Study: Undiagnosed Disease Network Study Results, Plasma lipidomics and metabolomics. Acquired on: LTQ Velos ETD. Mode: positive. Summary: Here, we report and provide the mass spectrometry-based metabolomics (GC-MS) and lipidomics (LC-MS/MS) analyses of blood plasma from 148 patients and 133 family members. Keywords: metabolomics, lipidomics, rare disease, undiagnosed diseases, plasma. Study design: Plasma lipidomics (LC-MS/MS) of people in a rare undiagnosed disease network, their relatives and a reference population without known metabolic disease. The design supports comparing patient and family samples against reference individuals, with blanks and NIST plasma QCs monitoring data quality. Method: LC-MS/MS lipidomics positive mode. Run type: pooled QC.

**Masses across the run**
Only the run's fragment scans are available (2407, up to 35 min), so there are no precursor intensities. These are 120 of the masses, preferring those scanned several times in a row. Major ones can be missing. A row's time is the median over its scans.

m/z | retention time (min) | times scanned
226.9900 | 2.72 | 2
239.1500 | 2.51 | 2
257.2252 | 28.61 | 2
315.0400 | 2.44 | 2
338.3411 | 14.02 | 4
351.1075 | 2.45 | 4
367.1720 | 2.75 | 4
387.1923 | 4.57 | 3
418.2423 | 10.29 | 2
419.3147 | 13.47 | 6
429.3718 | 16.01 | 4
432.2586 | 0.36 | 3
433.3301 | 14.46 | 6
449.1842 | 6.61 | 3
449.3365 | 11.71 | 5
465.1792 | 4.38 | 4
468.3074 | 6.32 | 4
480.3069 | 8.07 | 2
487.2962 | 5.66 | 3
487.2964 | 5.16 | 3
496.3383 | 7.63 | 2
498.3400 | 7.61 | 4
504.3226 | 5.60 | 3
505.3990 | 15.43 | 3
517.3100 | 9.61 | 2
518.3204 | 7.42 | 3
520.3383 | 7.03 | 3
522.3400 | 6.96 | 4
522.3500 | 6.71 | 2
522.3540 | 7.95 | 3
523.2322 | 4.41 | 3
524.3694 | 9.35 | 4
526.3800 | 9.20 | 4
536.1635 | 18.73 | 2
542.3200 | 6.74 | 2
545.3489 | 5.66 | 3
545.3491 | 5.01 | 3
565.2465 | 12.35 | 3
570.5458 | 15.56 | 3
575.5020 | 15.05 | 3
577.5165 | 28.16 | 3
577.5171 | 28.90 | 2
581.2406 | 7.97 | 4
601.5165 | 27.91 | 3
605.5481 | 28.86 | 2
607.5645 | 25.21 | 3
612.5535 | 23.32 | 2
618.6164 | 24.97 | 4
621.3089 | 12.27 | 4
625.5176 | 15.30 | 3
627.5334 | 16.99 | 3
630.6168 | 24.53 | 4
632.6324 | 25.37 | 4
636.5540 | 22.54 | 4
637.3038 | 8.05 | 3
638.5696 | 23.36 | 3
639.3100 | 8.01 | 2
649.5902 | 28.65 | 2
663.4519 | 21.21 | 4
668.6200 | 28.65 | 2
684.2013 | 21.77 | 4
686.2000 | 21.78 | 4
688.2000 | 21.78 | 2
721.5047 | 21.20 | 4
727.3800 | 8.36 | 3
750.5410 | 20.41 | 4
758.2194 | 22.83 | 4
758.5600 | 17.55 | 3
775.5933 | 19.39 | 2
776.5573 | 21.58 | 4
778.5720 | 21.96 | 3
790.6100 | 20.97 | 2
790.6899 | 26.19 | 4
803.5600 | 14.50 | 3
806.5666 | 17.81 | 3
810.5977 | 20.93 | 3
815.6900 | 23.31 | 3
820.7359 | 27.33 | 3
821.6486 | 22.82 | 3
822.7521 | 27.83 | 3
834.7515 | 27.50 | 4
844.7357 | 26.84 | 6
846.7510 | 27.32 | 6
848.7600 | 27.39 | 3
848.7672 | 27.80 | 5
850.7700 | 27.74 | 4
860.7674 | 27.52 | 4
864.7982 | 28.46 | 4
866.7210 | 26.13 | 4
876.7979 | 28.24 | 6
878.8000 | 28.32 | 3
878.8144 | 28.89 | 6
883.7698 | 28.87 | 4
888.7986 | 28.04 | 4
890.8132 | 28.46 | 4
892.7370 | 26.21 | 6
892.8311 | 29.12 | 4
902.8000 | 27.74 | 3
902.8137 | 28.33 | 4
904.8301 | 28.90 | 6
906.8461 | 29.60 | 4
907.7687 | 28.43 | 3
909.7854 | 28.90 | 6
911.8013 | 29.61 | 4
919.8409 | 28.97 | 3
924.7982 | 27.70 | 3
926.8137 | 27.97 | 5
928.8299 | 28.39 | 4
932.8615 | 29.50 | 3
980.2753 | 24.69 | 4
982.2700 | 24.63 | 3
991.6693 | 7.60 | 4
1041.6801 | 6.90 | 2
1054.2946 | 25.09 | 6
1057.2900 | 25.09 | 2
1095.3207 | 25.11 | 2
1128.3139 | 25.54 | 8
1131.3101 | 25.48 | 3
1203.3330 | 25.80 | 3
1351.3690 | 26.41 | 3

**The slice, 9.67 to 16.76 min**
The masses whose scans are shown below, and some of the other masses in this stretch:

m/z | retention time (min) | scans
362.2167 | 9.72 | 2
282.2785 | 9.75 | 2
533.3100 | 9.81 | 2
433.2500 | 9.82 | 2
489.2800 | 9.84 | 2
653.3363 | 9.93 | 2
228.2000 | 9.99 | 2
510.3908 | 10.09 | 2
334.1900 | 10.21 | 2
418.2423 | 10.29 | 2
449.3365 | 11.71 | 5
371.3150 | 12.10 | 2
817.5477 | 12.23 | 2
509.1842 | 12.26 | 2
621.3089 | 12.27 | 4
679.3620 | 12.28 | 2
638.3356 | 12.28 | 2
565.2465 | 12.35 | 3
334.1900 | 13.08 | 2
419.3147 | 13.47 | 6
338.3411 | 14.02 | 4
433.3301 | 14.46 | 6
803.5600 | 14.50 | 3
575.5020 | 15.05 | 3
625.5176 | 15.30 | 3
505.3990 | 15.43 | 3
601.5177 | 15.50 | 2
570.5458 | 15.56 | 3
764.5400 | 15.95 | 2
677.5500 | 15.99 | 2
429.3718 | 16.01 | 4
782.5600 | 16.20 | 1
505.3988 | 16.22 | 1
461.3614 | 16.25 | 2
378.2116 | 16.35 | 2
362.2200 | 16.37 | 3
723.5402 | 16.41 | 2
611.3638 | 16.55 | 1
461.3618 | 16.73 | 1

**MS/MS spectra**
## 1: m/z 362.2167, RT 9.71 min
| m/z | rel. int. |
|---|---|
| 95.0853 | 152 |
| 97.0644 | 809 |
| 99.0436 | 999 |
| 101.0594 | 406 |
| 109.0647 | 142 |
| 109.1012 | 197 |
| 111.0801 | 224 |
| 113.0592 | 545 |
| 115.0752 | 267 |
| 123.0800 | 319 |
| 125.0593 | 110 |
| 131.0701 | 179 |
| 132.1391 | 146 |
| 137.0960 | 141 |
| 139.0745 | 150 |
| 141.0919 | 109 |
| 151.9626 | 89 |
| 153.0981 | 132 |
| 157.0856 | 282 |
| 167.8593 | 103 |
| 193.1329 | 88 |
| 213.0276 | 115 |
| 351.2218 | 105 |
Ion C17H32NO7+, likely [M+NH4]+ of C17H28O7; structure open.
Peak assignments: 95.0853 C7H11+; 97.0644 C6H9O+; 99.0436 C5H7O2+; 101.0594 C5H9O2+; 109.0647 C7H9O+; 109.1012 C8H13+; 111.0801 C7H11O+; 113.0592 C6H9O2+; 115.0752 C6H11O2+; 123.0800 C8H11O+; 125.0593 C7H9O2+; 131.0701 C6H11O3+; 137.0960 C9H13O+; 139.0745 C8H11O2+; 157.0856 C8H13O3+

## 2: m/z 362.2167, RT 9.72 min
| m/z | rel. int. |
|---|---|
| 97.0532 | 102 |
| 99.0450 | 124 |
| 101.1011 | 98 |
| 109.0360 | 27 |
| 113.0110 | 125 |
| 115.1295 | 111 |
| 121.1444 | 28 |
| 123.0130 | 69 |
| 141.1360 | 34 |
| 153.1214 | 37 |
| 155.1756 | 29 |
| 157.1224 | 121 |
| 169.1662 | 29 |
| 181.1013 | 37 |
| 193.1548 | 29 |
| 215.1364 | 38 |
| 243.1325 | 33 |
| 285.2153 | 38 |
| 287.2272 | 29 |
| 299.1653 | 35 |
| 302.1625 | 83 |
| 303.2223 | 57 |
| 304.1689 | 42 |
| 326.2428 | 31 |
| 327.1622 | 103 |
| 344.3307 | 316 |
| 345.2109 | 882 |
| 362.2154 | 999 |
The ion is C17H32NO7+. A better scan would help confirm this.

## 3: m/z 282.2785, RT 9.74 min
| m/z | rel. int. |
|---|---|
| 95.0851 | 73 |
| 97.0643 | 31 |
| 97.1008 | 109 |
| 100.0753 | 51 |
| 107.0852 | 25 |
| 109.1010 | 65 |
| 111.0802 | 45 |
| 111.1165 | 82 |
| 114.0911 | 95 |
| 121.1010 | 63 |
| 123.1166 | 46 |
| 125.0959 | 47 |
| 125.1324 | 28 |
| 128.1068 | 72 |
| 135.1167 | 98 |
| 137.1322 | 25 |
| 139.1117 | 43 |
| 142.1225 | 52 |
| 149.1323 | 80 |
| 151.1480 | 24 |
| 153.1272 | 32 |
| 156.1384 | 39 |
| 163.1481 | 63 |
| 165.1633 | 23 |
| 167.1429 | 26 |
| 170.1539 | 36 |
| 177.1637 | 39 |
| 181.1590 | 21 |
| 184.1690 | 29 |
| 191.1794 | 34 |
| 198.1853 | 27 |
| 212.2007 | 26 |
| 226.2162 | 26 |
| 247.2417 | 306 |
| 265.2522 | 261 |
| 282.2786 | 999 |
Tentatively the lipid FA 18:1 amide (C18H35NO, [M+H]+).
Peak assignments: 95.0851 C7H11+ (C11H25NO lost); 97.0643 C6H9O+ (C12H27N lost); 97.1008 C7H13+ (C11H23NO lost); 100.0753 C5H10NO+ (C13H26 lost); 107.0852 C8H11+; 109.1010 C8H13+ (C10H23NO lost); 111.0802 C7H11O+ (C11H25N lost); 111.1165 C8H15+ (C10H21NO lost); 114.0911 C6H12NO+ (C12H24 lost); 121.1010 C9H13+; 123.1166 C9H15+ (C9H21NO lost); 125.0959 C8H13O+ (C10H23N lost); 125.1324 C9H17+ (C9H19NO lost); 128.1068 C7H14NO+ (C11H22 lost); 135.1167 C10H15+; 137.1322 C10H17+ (C8H19NO lost); 139.1117 C9H15O+ (C9H21N lost); 142.1225 C8H16NO+ (C10H20 lost); 149.1323 C11H17+; 151.1480 C11H19+ (C7H17NO lost); 153.1272 C10H17O+ (C8H19N lost); 156.1384 C9H18NO+ (C9H18 lost); 165.1633 C12H21+ (C6H15NO lost); 167.1429 C11H19O+ (C7H17N lost); 170.1539 C10H20NO+ (C8H16 lost); 181.1590 C12H21O+ (C6H15N lost); 184.1690 C11H22NO+ (C7H14 lost); 198.1853 C12H24NO+ (C6H12 lost); 212.2007 C13H26NO+ (C5H10 lost); 226.2162 C14H28NO+ (C4H8 lost); 247.2417 C18H31+ (H2O + NH3 lost); 265.2522 C18H33O+ (NH3 lost); 282.2786 precursor

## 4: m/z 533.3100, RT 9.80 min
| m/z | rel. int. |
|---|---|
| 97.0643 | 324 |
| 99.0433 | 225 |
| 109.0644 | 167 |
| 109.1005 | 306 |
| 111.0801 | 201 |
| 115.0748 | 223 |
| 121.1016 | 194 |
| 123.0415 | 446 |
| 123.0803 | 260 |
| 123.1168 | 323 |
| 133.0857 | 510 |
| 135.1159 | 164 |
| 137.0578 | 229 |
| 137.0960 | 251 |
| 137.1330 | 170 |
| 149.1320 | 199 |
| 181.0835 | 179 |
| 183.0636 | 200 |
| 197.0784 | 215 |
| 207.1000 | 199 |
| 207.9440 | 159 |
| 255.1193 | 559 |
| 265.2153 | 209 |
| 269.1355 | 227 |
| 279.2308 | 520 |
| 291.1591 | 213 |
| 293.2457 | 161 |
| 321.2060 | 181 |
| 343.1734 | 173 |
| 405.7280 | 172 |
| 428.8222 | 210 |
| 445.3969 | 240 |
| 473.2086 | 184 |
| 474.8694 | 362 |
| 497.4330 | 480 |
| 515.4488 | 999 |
Best ion formula, uncertain: C30H45O8+.

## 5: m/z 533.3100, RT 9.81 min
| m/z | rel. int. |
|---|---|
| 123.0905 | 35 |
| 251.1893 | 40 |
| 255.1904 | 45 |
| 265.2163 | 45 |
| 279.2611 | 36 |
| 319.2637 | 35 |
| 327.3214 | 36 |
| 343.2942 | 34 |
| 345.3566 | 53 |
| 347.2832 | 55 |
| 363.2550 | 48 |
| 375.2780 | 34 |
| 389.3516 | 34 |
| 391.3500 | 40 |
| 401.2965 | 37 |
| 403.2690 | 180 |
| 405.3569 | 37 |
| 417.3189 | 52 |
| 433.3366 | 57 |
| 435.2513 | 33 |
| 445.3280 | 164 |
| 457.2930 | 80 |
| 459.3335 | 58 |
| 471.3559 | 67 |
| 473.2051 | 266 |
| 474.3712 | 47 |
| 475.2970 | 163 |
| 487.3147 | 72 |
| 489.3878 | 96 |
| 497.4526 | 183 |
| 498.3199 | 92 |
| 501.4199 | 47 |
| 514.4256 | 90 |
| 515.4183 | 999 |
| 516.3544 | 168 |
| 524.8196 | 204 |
Best ion formula, uncertain: C30H45O8+. A better scan would help confirm this.

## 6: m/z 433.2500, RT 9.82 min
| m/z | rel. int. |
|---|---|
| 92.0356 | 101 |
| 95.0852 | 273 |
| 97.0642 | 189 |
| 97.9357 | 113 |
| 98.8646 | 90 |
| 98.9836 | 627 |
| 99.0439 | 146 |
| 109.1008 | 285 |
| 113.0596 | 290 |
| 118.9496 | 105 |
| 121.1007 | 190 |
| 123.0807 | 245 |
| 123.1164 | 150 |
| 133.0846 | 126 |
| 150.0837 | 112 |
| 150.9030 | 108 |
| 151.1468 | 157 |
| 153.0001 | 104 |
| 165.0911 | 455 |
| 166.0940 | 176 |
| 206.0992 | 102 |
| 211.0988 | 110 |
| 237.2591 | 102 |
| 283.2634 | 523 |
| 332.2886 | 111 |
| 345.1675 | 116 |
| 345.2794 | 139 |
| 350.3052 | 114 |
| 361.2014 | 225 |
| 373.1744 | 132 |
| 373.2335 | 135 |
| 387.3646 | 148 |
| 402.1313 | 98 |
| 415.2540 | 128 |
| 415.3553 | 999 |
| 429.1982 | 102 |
Fragments with one fitting formula: 165.0911 C10H13O2+, 123.1164 C9H15+, 123.0807 C8H11O+, 121.1007 C9H13+, 113.0596 C6H9O2+, 109.1008 C8H13+, 99.0439 C5H7O2+, 95.0852 C7H11+. Formula: undetermined. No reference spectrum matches.

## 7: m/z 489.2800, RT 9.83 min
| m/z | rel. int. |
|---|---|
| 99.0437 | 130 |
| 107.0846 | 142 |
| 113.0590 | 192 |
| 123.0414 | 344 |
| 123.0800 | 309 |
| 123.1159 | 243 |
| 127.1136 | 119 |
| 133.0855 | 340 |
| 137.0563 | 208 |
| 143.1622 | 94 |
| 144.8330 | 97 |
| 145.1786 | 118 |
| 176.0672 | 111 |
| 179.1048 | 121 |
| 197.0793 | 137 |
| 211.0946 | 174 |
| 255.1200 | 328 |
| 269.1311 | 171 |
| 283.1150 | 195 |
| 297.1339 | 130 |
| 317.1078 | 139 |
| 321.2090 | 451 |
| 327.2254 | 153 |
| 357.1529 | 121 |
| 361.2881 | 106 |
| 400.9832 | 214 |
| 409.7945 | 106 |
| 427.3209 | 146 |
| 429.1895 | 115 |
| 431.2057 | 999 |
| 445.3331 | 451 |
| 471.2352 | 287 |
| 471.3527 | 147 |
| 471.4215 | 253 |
Fragments with one fitting formula: 133.0855 C6H13O3+, 123.1159 C9H15+, 107.0846 C8H11+, 99.0437 C5H7O2+. Commonly read as 133.0855 (polyethylene glycol unit), though other structures fit. Formula: undetermined. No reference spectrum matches.

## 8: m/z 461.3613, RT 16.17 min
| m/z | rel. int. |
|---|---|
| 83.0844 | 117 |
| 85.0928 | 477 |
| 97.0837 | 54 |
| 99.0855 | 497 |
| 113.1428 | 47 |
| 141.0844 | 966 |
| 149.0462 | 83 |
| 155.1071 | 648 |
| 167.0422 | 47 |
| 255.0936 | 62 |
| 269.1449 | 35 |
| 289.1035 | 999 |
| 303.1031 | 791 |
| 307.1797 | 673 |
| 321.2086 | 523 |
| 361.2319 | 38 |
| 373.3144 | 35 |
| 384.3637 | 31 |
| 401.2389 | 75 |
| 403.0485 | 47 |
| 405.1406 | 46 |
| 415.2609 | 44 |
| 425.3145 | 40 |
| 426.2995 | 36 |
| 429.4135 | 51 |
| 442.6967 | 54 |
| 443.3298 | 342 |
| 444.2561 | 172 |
Best ion formula, uncertain: C29H49O4+. Much of the strong signal is not assigned to this ion.

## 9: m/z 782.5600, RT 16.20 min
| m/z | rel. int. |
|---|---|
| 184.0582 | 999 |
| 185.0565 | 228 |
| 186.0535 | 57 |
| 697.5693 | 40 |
Best ion formula, uncertain: C44H79NO8P+. The selected precursor is its M+2 isotope peak.

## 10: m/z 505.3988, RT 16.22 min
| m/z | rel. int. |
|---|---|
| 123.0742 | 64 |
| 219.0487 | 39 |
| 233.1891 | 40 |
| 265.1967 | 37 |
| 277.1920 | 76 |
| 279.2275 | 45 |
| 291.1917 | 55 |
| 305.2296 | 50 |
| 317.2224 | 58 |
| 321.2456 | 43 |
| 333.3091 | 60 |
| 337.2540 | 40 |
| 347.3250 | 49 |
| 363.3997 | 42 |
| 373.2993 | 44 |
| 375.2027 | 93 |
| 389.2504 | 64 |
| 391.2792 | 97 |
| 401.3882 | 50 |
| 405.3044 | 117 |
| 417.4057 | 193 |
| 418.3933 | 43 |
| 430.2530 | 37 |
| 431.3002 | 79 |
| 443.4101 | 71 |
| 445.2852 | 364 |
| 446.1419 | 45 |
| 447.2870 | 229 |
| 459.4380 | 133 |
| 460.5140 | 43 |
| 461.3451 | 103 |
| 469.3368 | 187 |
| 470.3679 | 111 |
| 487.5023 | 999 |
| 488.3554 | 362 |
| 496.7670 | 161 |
Best ion formula, uncertain: C30H53N2O4+. A better scan would help confirm this.

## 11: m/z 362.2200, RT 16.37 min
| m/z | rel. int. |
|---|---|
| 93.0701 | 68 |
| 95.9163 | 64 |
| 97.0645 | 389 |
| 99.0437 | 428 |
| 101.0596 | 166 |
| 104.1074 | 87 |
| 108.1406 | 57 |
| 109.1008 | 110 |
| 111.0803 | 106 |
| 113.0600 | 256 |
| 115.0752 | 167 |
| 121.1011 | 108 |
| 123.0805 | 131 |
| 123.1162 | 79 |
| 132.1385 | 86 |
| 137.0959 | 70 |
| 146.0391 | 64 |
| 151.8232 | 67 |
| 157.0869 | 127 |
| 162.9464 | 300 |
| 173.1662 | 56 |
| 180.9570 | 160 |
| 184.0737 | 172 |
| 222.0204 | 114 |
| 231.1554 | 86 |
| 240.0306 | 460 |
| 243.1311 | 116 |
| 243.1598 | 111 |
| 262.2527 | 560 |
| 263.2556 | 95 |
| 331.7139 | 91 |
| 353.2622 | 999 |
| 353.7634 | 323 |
Fragments with one fitting formula: 137.0959 C9H13O+, 132.1385 C7H18NO+, 123.1162 C9H15+, 123.0805 C8H11O+, 121.1011 C9H13+, 115.0752 C6H11O2+, 113.0600 C6H9O2+, 111.0803 C7H11O+, 109.1008 C8H13+, 104.1074 C5H14NO+, 101.0596 C5H9O2+, 99.0437 C5H7O2+, 97.0645 C6H9O+, 93.0701 C7H9+. Formula: undetermined. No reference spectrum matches.

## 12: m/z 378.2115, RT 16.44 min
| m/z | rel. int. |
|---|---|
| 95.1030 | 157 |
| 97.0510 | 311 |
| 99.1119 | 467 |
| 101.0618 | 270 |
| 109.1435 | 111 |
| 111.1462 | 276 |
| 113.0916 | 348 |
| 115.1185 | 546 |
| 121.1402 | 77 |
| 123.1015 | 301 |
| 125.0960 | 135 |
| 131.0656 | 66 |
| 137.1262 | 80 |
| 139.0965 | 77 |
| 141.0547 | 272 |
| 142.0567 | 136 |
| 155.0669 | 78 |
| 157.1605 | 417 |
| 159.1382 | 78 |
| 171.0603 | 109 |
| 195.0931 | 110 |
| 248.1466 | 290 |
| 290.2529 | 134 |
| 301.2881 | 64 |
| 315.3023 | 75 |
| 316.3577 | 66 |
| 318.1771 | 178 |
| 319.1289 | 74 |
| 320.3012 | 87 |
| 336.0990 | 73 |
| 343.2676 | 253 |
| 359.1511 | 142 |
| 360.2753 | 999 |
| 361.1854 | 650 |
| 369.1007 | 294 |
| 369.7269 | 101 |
Neutral losses: NH3 to 361.1854. Fragments with one fitting formula: 159.1382 C9H19O2+, 141.0547 C7H9O3+, 125.0960 C8H13O+. Formula: undetermined. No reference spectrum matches.

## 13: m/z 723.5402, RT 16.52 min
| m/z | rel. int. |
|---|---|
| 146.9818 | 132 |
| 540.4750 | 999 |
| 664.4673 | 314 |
Tentatively the lipid SM 34:2;O2 (C39H77N2O6P, [M+Na]+).
Peak assignments: 146.9818 C2H5NaO4P+; 664.4673 C36H68NNaO6P+ (C3H9N lost)

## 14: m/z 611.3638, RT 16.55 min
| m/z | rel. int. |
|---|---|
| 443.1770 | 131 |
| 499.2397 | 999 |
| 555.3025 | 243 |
Best ion formula, uncertain: C40H52O3P+. Class: Benzene and substituted derivatives.
Ranked candidates for C40H51O3P [M+H]+: CC(C)(C)c1ccc(OP(Oc2ccc(-c3ccccc3)cc2)Oc2ccc(C(C)(C)C)cc2C(C)(C)C)c(C(C)(C)C)c1 (in silico), p=0.10; something else, p=0.90
Peak assignments: 443.1770 C28H28O3P+ (C12H24 lost); 499.2397 C32H36O3P+ (C8H16 lost); 555.3025 C36H44O3P+ (C4H8 lost)

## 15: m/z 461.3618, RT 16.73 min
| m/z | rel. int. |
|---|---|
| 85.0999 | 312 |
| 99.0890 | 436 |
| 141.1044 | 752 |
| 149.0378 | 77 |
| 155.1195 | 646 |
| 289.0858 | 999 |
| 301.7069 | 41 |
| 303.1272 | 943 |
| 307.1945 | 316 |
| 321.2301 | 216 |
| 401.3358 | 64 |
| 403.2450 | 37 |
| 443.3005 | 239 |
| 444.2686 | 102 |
Best ion formula, uncertain: C29H49O4+. A better scan would help confirm this. Much of the strong signal is not assigned to this ion.

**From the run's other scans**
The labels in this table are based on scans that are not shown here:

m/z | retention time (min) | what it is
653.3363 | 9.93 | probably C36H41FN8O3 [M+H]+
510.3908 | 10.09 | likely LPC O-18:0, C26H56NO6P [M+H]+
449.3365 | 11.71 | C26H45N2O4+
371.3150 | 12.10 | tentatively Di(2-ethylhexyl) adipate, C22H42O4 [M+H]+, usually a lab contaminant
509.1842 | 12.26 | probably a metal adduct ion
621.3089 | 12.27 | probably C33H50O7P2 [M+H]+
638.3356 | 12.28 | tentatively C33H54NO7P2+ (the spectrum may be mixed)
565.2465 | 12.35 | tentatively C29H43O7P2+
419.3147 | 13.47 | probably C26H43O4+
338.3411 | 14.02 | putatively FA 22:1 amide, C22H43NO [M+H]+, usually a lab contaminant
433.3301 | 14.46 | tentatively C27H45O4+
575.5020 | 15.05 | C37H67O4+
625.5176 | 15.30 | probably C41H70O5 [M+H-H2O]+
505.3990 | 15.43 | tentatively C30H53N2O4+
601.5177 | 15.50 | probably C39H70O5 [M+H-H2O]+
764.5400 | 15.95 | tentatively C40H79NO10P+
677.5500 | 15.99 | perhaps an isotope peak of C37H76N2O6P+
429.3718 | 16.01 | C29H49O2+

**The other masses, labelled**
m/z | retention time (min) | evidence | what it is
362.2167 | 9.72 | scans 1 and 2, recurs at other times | probably C17H28O7 [M+NH4]+ (perhaps background, or a peak's tail)
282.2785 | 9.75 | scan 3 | tentatively FA 18:1 amide, C18H35NO [M+H]+, usually a lab contaminant
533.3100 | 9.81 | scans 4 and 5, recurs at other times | tentatively C30H45O8+ (perhaps background, or a peak's tail)
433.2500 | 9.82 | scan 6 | no label
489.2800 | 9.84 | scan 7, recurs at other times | no label (perhaps background, or a peak's tail)
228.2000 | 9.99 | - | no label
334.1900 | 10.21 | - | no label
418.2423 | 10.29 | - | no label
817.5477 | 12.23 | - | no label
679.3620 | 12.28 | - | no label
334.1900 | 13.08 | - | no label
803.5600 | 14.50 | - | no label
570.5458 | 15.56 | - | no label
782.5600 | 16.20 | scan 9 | perhaps an isotope peak of C44H79NO8P+
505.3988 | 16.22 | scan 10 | tentatively C30H53N2O4+
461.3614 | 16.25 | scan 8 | tentatively C29H49O4+ (the spectrum may be mixed)
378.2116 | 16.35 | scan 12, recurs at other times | no label (perhaps background, or a peak's tail)
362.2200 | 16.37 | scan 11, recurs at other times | no label (perhaps background, or a peak's tail)
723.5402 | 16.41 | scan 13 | tentatively SM 34:2;O2, C39H77N2O6P [M+Na]+
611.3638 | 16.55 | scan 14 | tentatively C40H52O3P+
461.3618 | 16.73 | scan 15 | tentatively C29H49O4+ (the spectrum may be mixed)